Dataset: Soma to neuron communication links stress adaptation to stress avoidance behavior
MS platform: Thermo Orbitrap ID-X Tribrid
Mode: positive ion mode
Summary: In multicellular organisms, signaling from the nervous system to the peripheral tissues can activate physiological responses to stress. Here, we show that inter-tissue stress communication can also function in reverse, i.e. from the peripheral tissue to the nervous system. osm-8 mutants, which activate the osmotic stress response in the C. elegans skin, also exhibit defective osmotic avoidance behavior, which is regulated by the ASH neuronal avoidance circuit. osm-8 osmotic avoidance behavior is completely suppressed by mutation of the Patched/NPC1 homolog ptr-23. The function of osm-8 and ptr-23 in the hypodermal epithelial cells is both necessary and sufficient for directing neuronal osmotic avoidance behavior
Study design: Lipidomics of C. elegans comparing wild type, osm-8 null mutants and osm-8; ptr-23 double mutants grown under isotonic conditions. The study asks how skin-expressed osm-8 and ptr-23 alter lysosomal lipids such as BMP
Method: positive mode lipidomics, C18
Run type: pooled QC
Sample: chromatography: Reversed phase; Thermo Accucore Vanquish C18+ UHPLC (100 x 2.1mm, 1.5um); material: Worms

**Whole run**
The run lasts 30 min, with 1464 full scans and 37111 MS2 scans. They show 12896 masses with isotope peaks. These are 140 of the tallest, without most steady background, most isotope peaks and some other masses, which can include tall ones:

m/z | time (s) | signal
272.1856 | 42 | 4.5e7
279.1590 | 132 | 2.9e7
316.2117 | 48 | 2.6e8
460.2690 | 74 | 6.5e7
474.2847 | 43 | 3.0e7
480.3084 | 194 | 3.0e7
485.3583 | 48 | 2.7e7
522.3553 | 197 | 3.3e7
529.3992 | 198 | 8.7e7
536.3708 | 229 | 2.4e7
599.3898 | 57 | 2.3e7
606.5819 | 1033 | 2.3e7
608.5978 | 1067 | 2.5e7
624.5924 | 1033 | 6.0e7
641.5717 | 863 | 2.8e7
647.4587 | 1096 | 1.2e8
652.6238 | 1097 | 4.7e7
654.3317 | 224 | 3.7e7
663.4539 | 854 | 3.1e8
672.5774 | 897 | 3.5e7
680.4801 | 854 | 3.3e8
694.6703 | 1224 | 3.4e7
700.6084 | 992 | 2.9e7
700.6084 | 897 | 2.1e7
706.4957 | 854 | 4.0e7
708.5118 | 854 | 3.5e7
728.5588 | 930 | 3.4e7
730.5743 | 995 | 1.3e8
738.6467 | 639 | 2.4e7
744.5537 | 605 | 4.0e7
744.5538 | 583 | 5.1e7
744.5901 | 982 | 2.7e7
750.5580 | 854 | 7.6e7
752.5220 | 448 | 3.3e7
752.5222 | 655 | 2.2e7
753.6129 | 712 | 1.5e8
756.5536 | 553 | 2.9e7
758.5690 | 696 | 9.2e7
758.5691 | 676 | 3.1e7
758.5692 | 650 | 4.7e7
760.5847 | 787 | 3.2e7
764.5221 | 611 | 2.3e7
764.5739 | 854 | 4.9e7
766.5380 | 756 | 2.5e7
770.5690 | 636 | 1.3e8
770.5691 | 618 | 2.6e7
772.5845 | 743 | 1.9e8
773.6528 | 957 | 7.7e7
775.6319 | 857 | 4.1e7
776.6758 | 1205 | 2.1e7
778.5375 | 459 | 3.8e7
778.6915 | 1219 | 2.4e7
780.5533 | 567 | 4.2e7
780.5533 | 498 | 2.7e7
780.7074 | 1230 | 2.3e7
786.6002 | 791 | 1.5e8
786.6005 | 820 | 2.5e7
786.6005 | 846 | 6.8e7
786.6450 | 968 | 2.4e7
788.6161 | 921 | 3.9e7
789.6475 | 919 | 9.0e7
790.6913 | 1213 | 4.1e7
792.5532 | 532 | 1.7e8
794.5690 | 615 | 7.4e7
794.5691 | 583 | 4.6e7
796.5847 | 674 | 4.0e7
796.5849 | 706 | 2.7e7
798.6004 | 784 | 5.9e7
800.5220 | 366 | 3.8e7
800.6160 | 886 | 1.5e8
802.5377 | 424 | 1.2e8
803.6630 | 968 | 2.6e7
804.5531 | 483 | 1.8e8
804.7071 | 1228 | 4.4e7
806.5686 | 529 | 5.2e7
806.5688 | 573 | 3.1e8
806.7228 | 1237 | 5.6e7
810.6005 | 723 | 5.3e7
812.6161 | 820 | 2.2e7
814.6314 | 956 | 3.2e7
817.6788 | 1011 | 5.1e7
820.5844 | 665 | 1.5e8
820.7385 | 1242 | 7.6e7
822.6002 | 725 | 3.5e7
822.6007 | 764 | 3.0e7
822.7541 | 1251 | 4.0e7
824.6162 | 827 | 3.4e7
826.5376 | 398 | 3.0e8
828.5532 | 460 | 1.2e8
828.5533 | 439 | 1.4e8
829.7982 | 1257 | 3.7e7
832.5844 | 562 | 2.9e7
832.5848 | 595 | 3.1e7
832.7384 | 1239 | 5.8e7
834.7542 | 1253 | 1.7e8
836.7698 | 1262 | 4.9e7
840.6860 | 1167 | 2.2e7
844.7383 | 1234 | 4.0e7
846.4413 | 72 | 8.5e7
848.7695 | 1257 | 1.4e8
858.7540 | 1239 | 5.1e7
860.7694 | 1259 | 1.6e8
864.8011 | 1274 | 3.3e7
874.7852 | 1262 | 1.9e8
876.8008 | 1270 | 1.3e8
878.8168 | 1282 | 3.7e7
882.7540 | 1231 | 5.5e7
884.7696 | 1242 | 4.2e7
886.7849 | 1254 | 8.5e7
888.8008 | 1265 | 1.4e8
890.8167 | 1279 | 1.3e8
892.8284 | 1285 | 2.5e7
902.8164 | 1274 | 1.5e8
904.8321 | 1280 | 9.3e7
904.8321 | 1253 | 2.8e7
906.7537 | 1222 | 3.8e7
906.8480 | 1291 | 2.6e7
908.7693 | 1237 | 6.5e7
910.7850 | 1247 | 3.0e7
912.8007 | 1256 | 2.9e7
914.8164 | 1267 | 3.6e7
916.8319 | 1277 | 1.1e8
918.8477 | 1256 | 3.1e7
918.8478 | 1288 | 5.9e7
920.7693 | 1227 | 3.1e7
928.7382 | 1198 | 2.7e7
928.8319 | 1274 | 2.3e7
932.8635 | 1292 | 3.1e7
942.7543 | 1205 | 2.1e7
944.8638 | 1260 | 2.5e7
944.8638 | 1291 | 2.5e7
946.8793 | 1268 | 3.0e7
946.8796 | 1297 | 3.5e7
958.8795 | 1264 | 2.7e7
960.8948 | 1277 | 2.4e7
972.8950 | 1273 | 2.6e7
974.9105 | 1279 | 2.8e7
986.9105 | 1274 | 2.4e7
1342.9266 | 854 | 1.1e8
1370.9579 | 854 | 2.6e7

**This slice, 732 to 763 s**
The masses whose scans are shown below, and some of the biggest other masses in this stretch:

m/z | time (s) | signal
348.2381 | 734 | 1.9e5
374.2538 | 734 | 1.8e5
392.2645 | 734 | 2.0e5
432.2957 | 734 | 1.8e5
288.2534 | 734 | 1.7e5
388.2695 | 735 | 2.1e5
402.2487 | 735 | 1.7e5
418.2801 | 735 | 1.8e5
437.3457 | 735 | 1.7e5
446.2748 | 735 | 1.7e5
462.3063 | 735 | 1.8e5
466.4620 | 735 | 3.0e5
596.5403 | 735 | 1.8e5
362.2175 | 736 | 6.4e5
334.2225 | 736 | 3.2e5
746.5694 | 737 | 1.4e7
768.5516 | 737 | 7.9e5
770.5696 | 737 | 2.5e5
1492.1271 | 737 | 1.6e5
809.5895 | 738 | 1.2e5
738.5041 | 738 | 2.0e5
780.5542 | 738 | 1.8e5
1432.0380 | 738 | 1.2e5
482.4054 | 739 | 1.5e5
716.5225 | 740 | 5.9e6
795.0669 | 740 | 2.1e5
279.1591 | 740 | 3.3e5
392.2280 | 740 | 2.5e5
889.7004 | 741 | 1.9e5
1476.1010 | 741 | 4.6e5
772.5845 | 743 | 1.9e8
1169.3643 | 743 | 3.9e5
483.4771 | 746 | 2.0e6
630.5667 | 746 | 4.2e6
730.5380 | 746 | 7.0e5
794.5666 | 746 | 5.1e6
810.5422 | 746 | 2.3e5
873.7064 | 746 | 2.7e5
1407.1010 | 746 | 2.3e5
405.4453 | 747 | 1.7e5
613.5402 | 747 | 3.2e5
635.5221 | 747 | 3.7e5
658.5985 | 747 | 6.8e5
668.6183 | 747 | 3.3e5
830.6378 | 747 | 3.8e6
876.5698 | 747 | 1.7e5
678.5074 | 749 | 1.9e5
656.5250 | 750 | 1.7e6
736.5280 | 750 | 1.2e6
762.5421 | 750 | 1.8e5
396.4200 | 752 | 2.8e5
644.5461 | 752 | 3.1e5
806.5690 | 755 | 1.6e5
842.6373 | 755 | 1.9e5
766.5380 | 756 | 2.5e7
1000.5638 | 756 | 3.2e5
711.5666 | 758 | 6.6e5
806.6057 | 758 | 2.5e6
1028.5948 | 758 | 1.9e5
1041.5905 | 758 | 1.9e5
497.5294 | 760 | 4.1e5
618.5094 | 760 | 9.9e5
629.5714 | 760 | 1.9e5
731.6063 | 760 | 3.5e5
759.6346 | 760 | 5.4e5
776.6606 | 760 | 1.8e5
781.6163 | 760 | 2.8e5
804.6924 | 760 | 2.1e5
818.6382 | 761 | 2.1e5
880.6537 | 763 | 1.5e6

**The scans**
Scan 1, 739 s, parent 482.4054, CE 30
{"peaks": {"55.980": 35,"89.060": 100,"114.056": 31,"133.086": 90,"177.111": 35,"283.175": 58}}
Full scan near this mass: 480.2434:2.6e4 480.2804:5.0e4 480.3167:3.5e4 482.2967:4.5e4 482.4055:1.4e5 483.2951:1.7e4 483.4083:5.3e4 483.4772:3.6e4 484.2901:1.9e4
Ion formula C25H56NO7+; adduct and structure open. Estimated probability 0.98.
Fragment ions:
283.175 C12H27O7+

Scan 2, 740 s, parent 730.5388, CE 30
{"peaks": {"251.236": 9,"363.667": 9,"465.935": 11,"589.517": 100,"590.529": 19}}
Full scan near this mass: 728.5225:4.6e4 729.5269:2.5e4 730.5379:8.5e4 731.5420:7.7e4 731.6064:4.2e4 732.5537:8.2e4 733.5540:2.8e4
phosphatidylethanolamine; PE 35:2; C40H76NO8P; [M+H]+.
Fragment ions:
251.236 C17H31O+
589.517 C38H69O4+

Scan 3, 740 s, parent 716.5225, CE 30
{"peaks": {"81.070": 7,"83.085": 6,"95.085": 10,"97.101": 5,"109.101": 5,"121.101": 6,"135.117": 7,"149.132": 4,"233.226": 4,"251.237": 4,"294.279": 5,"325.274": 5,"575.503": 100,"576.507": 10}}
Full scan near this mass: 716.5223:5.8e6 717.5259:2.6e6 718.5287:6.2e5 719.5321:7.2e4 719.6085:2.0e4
Lipid: PE 34:2 (C39H74NO8P, [M+H]+). Only the total of carbons and double bonds is known.
Fragment ions:
81.070 C6H9+
83.085 C6H11+
95.085 C7H11+
97.101 C7H13+
109.101 C8H13+
121.101 C9H13+
135.117 C10H15+
233.226 C17H29+
251.237 C17H31O+
294.279 C19H36NO+
325.274 C20H37O3+
575.503 C37H67O4+

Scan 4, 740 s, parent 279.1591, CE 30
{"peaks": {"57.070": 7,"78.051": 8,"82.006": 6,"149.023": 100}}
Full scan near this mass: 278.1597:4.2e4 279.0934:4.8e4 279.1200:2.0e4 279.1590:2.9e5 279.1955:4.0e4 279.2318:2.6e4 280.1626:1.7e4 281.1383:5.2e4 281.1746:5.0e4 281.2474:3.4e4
C16H23O4+; most likely C16H22O4 as [M+H]+. No structure assigned. Estimated probability 0.73. Class: Benzene and substituted derivatives.
Candidates for C16H22O4 [M+H]+, with the chance of each:
Dibutyl phthalate, CCCCOC(=O)c1ccccc1C(=O)OCCCC (26%)
Diisobutyl phthalate, CC(C)COC(=O)c1ccccc1C(=O)OCC(C)C (15%)
MEHP, CCCCC(CC)COC(=O)c1ccccc1C(=O)O (4%)
Octyl hydrogen phthalate, CCCCCCCCOC(=O)c1ccccc1C(=O)O (4%)
not listed (51%)
Fragment ions:
57.070 C4H9+
149.023 C8H5O3+

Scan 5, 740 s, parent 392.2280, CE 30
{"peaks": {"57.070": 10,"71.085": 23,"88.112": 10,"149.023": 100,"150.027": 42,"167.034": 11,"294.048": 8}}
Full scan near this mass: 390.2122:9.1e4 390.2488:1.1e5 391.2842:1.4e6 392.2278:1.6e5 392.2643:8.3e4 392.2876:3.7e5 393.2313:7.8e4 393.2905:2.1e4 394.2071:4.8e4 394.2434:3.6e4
Fragments with one fitting formula: 88.112 C5H14N+, 71.085 C5H11+, 57.070 C4H9+. The spectrum may be mixed.

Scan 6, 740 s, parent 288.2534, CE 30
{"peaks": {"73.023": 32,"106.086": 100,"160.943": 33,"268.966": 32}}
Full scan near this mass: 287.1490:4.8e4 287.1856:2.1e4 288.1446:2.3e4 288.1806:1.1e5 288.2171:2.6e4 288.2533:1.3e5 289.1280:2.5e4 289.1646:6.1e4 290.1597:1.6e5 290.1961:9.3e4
C16H34NO3+; most likely C16H33NO3 as [M+H]+. No structure assigned. Estimated probability 0.73. The spectrum may be mixed.
Candidates for C16H33NO3 [M+H]+, with the chance of each:
Lauryl diethanolamide, CCCCCCCCCCCC(=O)N(CCO)CCO (32%)
not listed (68%)
Fragment ions:
106.086 C4H12NO2+

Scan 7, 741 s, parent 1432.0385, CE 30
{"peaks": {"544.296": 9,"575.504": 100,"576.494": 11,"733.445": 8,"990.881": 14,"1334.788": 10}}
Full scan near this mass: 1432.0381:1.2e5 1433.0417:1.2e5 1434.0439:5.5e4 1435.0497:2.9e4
Appears at about the same time as scan 3, and together they fit one molecule, C39H74NO8P, as [M+H]+ there and [2M+H]+ here. The ion is then C78H149N2O16P2+.

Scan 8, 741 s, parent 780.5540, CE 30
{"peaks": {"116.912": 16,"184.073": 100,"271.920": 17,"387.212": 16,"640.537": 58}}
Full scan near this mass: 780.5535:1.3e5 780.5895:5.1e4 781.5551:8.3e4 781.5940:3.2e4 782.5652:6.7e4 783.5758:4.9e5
C44H79NO8P+; most likely C44H78NO8P as [M+H]+. No structure assigned.

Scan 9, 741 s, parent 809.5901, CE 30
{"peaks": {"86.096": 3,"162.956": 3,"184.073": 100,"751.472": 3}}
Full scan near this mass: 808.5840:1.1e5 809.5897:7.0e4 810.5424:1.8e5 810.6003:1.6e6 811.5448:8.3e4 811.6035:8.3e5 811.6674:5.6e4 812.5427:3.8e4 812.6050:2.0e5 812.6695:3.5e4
Probably PC 38:5, C46H82NO8P, as [M+H]+. The selected precursor is its M+1 isotope peak. Estimated probability 0.76.

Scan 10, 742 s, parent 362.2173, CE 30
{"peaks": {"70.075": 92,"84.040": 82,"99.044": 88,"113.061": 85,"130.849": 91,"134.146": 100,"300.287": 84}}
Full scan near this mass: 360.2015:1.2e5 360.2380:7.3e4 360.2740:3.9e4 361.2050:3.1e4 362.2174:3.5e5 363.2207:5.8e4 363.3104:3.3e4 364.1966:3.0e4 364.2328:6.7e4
Ion formula C17H32NO7+; adduct and structure open. This scan alone may not settle the call. Much of the strong signal is not assigned to this ion.

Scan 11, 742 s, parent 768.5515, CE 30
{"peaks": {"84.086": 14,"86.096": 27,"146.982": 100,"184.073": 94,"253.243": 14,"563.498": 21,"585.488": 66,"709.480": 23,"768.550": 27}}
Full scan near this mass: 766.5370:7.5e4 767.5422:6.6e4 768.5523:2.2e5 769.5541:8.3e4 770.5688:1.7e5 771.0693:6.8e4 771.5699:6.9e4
Tentative composition C41H80NNaO8P+. Estimated probability 0.74. Class: Glycerophospholipids.
Fragment ions:
86.096 C5H12N+
146.982 C2H5NaO4P+
585.488 C38H65O4+
768.550 C41H80NNaO8P+ (precursor)

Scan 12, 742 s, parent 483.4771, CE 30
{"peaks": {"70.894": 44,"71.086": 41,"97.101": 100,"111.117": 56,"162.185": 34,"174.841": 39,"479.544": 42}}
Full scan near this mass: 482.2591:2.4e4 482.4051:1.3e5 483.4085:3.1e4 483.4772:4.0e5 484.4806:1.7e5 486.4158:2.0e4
Tentative composition C31H63O3+. This scan alone may not settle the call. Estimated probability 0.71.
Candidates for C31H62O3 [M+H]+, with the chance of each:
Methyl 30-hydroxytriacontanoate, COC(=O)CCCCCCCCCCCCCCCCCCCCCCCCCCCCCO (7%)
omega-hydroxyhentriacontanoic acid, O=C(O)CCCCCCCCCCCCCCCCCCCCCCCCCCCCCCO (5%)
methyl (5S)-5-hydroxytriacontanoate, CCCCCCCCCCCCCCCCCCCCCCCCCC(O)CCCC(=O)OC (3%)
not listed (85%)
Fragment ions:
71.086 C5H11+
97.101 C7H13+
111.117 C8H15+

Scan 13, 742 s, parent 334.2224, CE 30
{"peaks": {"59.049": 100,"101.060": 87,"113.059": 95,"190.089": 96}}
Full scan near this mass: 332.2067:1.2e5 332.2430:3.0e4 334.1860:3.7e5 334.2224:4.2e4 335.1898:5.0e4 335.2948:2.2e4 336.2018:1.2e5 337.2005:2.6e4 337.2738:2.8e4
Tentative composition C16H32NO6+. This scan alone may not settle the call. Estimated probability 0.85. The spectrum may be mixed.
Fragment ions:
59.049 C3H7O+
101.060 C5H9O2+
113.059 C6H9O2+

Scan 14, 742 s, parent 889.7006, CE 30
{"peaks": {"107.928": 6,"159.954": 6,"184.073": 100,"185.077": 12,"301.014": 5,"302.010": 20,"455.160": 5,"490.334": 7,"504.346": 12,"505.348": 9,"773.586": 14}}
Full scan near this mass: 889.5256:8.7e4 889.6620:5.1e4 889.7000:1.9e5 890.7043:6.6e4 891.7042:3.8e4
Tentatively the lipid PS O-43:2 (C49H94NO9P, [M+NH4]+). This scan alone may not settle the call. Estimated probability 0.67.
Fragment ions:
184.073 C5H15NO4P+

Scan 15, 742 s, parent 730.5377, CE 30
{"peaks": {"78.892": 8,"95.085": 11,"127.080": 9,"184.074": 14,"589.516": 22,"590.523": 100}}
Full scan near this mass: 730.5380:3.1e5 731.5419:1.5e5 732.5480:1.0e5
Ion formula C40H77NO8P+; adduct and structure open.

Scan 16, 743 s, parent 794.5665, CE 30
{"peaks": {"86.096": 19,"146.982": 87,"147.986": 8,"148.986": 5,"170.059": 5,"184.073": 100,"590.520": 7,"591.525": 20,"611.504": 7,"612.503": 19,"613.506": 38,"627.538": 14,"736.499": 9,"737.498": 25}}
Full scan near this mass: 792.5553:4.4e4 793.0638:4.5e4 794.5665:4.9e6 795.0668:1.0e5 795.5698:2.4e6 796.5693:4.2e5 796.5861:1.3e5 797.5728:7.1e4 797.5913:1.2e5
Tentative composition C43H82NNaO8P+. Estimated probability 0.74. Class: Glycerophospholipids.
Fragment ions:
86.096 C5H12N+
146.982 C2H5NaO4P+
170.059 C11H8NO+

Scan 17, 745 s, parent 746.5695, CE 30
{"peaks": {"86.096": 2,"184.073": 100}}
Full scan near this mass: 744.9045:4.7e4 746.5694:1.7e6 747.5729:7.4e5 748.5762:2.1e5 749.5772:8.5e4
Lipid PC 33:1 (C41H80NO8P, [M+H]+); chains and positions are not fixed. Estimated probability 0.95.
Fragment ions:
184.073 C5H15NO4P+

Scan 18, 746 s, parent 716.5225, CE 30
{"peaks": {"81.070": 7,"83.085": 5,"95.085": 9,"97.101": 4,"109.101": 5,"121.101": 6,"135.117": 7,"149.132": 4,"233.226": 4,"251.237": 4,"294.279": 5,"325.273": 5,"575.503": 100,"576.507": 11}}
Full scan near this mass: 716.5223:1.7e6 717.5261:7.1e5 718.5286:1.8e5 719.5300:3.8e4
PE 34:2, C39H74NO8P, [M+H]+; phosphatidylethanolamine by its class-specific fragments.
Fragment ions:
81.070 C6H9+
83.085 C6H11+
95.085 C7H11+
97.101 C7H13+
109.101 C8H13+
121.101 C9H13+
135.117 C10H15+
294.279 C19H36NO+
325.273 C20H37O3+
575.503 C37H67O4+

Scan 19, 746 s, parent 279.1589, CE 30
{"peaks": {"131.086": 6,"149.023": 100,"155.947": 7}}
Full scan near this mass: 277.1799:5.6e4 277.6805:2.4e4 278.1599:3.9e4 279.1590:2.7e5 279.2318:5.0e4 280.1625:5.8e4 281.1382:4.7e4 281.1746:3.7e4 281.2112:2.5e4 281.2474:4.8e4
Ion formula C16H23O4+; adduct and structure open. Estimated probability 1.00. Class: Benzene and substituted derivatives.
Candidates for C16H22O4 [M+H]+, with the chance of each:
Dibutyl phthalate, CCCCOC(=O)c1ccccc1C(=O)OCCCC (26%)
Diisobutyl phthalate, CC(C)COC(=O)c1ccccc1C(=O)OCC(C)C (5%)
Octyl hydrogen phthalate, CCCCCCCCOC(=O)c1ccccc1C(=O)O (4%)
not listed (65%)
Fragment ions:
131.086 C10H11+
149.023 C8H5O3+

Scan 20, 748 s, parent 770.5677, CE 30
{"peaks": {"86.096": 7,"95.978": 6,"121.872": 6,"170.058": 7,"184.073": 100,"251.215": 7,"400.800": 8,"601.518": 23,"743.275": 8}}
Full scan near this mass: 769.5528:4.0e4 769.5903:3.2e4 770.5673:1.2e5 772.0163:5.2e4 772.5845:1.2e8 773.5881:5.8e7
Ion formula C43H81NO8P+; adduct and structure open. Estimated probability 0.99. Class: Glycerophospholipids.
Fragment ions:
86.096 C5H12N+
184.073 C5H15NO4P+
601.518 C39H69O4+

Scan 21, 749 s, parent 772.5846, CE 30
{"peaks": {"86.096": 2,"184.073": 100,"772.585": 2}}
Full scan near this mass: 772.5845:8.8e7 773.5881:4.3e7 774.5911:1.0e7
C43H83NO8P+; most likely C43H82NO8P as [M+H]+. No structure assigned. Estimated probability 0.99. Class: Glycerophospholipids.
Fragment ions:
184.073 C5H15NO4P+
772.585 C43H83NO8P+ (precursor)

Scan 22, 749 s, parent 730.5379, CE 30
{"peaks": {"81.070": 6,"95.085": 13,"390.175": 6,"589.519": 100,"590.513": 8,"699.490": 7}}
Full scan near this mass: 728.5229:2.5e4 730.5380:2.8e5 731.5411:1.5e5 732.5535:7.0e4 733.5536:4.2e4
Fragments are those of a phosphatidylethanolamine. Mass fits PE 35:2, C40H76NO8P, as [M+H]+.
Fragment ions:
81.070 C6H9+
95.085 C7H11+
589.519 C38H69O4+
590.513 C37H68NO4+

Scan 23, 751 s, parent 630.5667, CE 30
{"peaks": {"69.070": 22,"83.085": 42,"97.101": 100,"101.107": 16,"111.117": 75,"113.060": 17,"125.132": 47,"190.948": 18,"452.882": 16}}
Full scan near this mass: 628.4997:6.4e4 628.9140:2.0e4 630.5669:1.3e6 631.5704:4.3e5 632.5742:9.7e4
C37H76NO6+; most likely C37H72O6 as [M+NH4]+. No structure assigned. Estimated probability 0.91.
Candidates for C37H72O6 [M+NH4]+, with the chance of each:
CC(CCCCCCCCCCCCCCCCCCCCCCCCCCCCC(=O)O)OC1OC(C)C(O)CC1O (17%)
not listed (83%)
Fragment ions:
69.070 C5H9+
83.085 C6H11+
97.101 C7H13+
111.117 C8H15+
113.060 C6H9O2+
125.132 C9H17+

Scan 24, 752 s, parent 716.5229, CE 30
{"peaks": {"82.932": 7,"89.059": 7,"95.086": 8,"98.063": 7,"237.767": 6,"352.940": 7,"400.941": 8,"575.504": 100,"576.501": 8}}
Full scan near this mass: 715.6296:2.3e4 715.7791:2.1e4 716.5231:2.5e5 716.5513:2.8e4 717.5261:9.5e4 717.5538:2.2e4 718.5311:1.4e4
[M+H]+ of PE 34:2, C39H74NO8P (rule-based lipid annotation).
Fragment ions:
95.086 C7H11+
575.504 C37H67O4+

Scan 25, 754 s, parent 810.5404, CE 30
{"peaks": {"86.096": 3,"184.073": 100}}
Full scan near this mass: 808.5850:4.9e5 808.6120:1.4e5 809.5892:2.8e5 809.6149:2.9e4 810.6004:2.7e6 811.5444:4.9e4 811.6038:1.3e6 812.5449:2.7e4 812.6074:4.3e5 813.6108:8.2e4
Comes out with scan 21, and together they fit one molecule, C43H82NO8P, as [M+H]+ there and [M+K]+ here. That would make the ion C43H82KNO8P+.

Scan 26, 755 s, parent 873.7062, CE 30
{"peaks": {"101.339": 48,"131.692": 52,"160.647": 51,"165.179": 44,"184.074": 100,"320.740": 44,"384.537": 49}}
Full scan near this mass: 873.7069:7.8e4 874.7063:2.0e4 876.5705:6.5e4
Tentative composition C49H98N2O8P+. This scan alone may not settle the call. Much of the strong signal is not assigned to this ion.

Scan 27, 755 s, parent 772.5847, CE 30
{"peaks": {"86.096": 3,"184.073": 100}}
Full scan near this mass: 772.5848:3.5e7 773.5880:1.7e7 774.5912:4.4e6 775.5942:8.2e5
C43H83NO8P+; most likely C43H82NO8P as [M+H]+. No structure assigned. Estimated probability 0.99. Class: Glycerophospholipids.
Fragment ions:
184.073 C5H15NO4P+

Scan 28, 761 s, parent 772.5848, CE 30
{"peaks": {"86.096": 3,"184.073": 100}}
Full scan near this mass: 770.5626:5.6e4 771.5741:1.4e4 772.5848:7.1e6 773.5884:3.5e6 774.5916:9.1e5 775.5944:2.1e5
C43H83NO8P+; most likely C43H82NO8P as [M+H]+. No structure assigned. Estimated probability 0.99. Class: Glycerophospholipids.
Fragment ions:
184.073 C5H15NO4P+

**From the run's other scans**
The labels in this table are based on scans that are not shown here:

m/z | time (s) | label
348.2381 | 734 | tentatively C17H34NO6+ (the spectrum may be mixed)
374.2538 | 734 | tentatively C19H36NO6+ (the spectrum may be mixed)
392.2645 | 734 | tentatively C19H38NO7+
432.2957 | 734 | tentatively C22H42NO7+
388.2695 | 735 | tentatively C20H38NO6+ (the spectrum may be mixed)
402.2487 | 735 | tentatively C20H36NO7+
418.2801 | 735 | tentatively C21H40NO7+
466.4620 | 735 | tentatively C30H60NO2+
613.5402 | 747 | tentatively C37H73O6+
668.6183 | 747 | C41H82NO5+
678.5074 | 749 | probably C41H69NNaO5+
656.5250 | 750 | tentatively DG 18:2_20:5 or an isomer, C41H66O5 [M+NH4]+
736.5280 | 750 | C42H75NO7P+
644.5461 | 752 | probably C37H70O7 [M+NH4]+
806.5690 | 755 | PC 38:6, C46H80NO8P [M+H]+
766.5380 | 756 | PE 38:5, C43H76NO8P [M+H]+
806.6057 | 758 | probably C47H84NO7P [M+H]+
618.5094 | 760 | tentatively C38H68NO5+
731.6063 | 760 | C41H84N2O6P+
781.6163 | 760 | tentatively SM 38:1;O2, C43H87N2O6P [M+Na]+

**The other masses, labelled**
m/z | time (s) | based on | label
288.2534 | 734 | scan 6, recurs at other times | probably C16H33NO3 [M+H]+ (the spectrum may be mixed) (perhaps background, or a peak's tail)
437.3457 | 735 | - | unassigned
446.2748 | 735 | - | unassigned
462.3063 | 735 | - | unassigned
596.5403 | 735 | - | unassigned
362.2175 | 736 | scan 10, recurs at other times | probably C17H32NO7+ (the spectrum may be mixed) (perhaps background, or a peak's tail)
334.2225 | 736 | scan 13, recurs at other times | tentatively C16H32NO6+ (the spectrum may be mixed) (perhaps background, or a peak's tail)
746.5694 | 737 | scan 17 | PC 33:1, C41H80NO8P [M+H]+
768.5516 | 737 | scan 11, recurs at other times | tentatively C41H80NNaO8P+ (perhaps background, or a peak's tail)
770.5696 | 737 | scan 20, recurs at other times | C43H81NO8P+ (perhaps background, or a peak's tail)
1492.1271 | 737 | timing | probably [2M+H]+ of the molecule that gives 746.5694 (PC 33:1)
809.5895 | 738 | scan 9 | perhaps an isotope peak of C46H83NO8P+
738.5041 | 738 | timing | probably [M+Na]+ of the molecule that gives 716.5225 (PE 34:2)
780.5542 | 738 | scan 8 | probably C44H78NO8P [M+H]+
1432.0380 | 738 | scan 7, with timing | probably [2M+H]+ of the molecule that gives 716.5225 (PE 34:2)
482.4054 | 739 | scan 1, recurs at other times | C25H56NO7+ (perhaps background, or a peak's tail)
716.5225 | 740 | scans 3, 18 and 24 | PE 34:2, C39H74NO8P [M+H]+
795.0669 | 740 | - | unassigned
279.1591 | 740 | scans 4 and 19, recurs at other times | probably C16H22O4 [M+H]+ (perhaps background, or a peak's tail)
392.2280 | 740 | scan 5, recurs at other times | unassigned (perhaps background, or a peak's tail)
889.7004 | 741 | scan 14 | tentatively PS O-43:2, C49H94NO9P [M+NH4]+
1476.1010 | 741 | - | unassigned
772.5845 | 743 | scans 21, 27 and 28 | probably C43H82NO8P [M+H]+
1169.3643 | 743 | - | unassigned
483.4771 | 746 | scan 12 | tentatively C31H63O3+
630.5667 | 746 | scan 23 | probably C37H72O6 [M+NH4]+
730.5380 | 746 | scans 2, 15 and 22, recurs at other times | PE 35:2, C40H76NO8P [M+H]+ (perhaps background, or a peak's tail)
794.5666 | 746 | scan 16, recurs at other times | tentatively C43H82NNaO8P+ (perhaps background, or a peak's tail)
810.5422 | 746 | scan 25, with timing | probably [M+K]+ of the molecule that gives 772.5845 (C43H82NO8P)
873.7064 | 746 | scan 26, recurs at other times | tentatively C49H98N2O8P+ (the spectrum may be mixed) (perhaps background, or a peak's tail)
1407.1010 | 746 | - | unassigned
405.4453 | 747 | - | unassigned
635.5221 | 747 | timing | probably [M+Na]+ of the molecule that gives 630.5667 (C37H72O6)
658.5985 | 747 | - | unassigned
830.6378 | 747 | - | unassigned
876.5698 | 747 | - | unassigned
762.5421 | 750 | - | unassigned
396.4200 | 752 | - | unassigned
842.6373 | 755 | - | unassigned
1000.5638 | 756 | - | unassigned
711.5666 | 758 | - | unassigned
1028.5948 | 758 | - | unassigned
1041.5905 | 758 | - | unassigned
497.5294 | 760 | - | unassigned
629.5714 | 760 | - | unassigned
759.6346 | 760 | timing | probably [M+H]+ of the molecule that gives 781.6163 (tentatively SM 38:1;O2)
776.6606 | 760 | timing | probably [M+NH4]+ of the molecule that gives 781.6163 (tentatively SM 38:1;O2)
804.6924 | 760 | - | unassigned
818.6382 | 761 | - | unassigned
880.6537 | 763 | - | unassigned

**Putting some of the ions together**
- At 737 s, 2 masses probably come from one molecule, PC 33:1 (C41H80NO8P): 746.5694 [M+H]+ and 1492.1271 [2M+H]+.
- At 740 s, 3 masses probably come from one molecule, PE 34:2 (C39H74NO8P): 716.5225 [M+H]+, 738.5041 [M+Na]+ and 1432.0380 [2M+H]+.
- At 743 s, 2 masses probably come from one molecule, C43H82NO8P: 772.5845 [M+H]+ and 810.5422 [M+K]+.
- At 746 s, 2 masses probably come from one molecule, C37H72O6: 630.5667 [M+NH4]+ and 635.5221 [M+Na]+.
- At 760 s, 3 masses probably come from one molecule, tentatively SM 38:1;O2 (C43H87N2O6P): 781.6163 [M+Na]+, 759.6346 [M+H]+ and 776.6606 [M+NH4]+.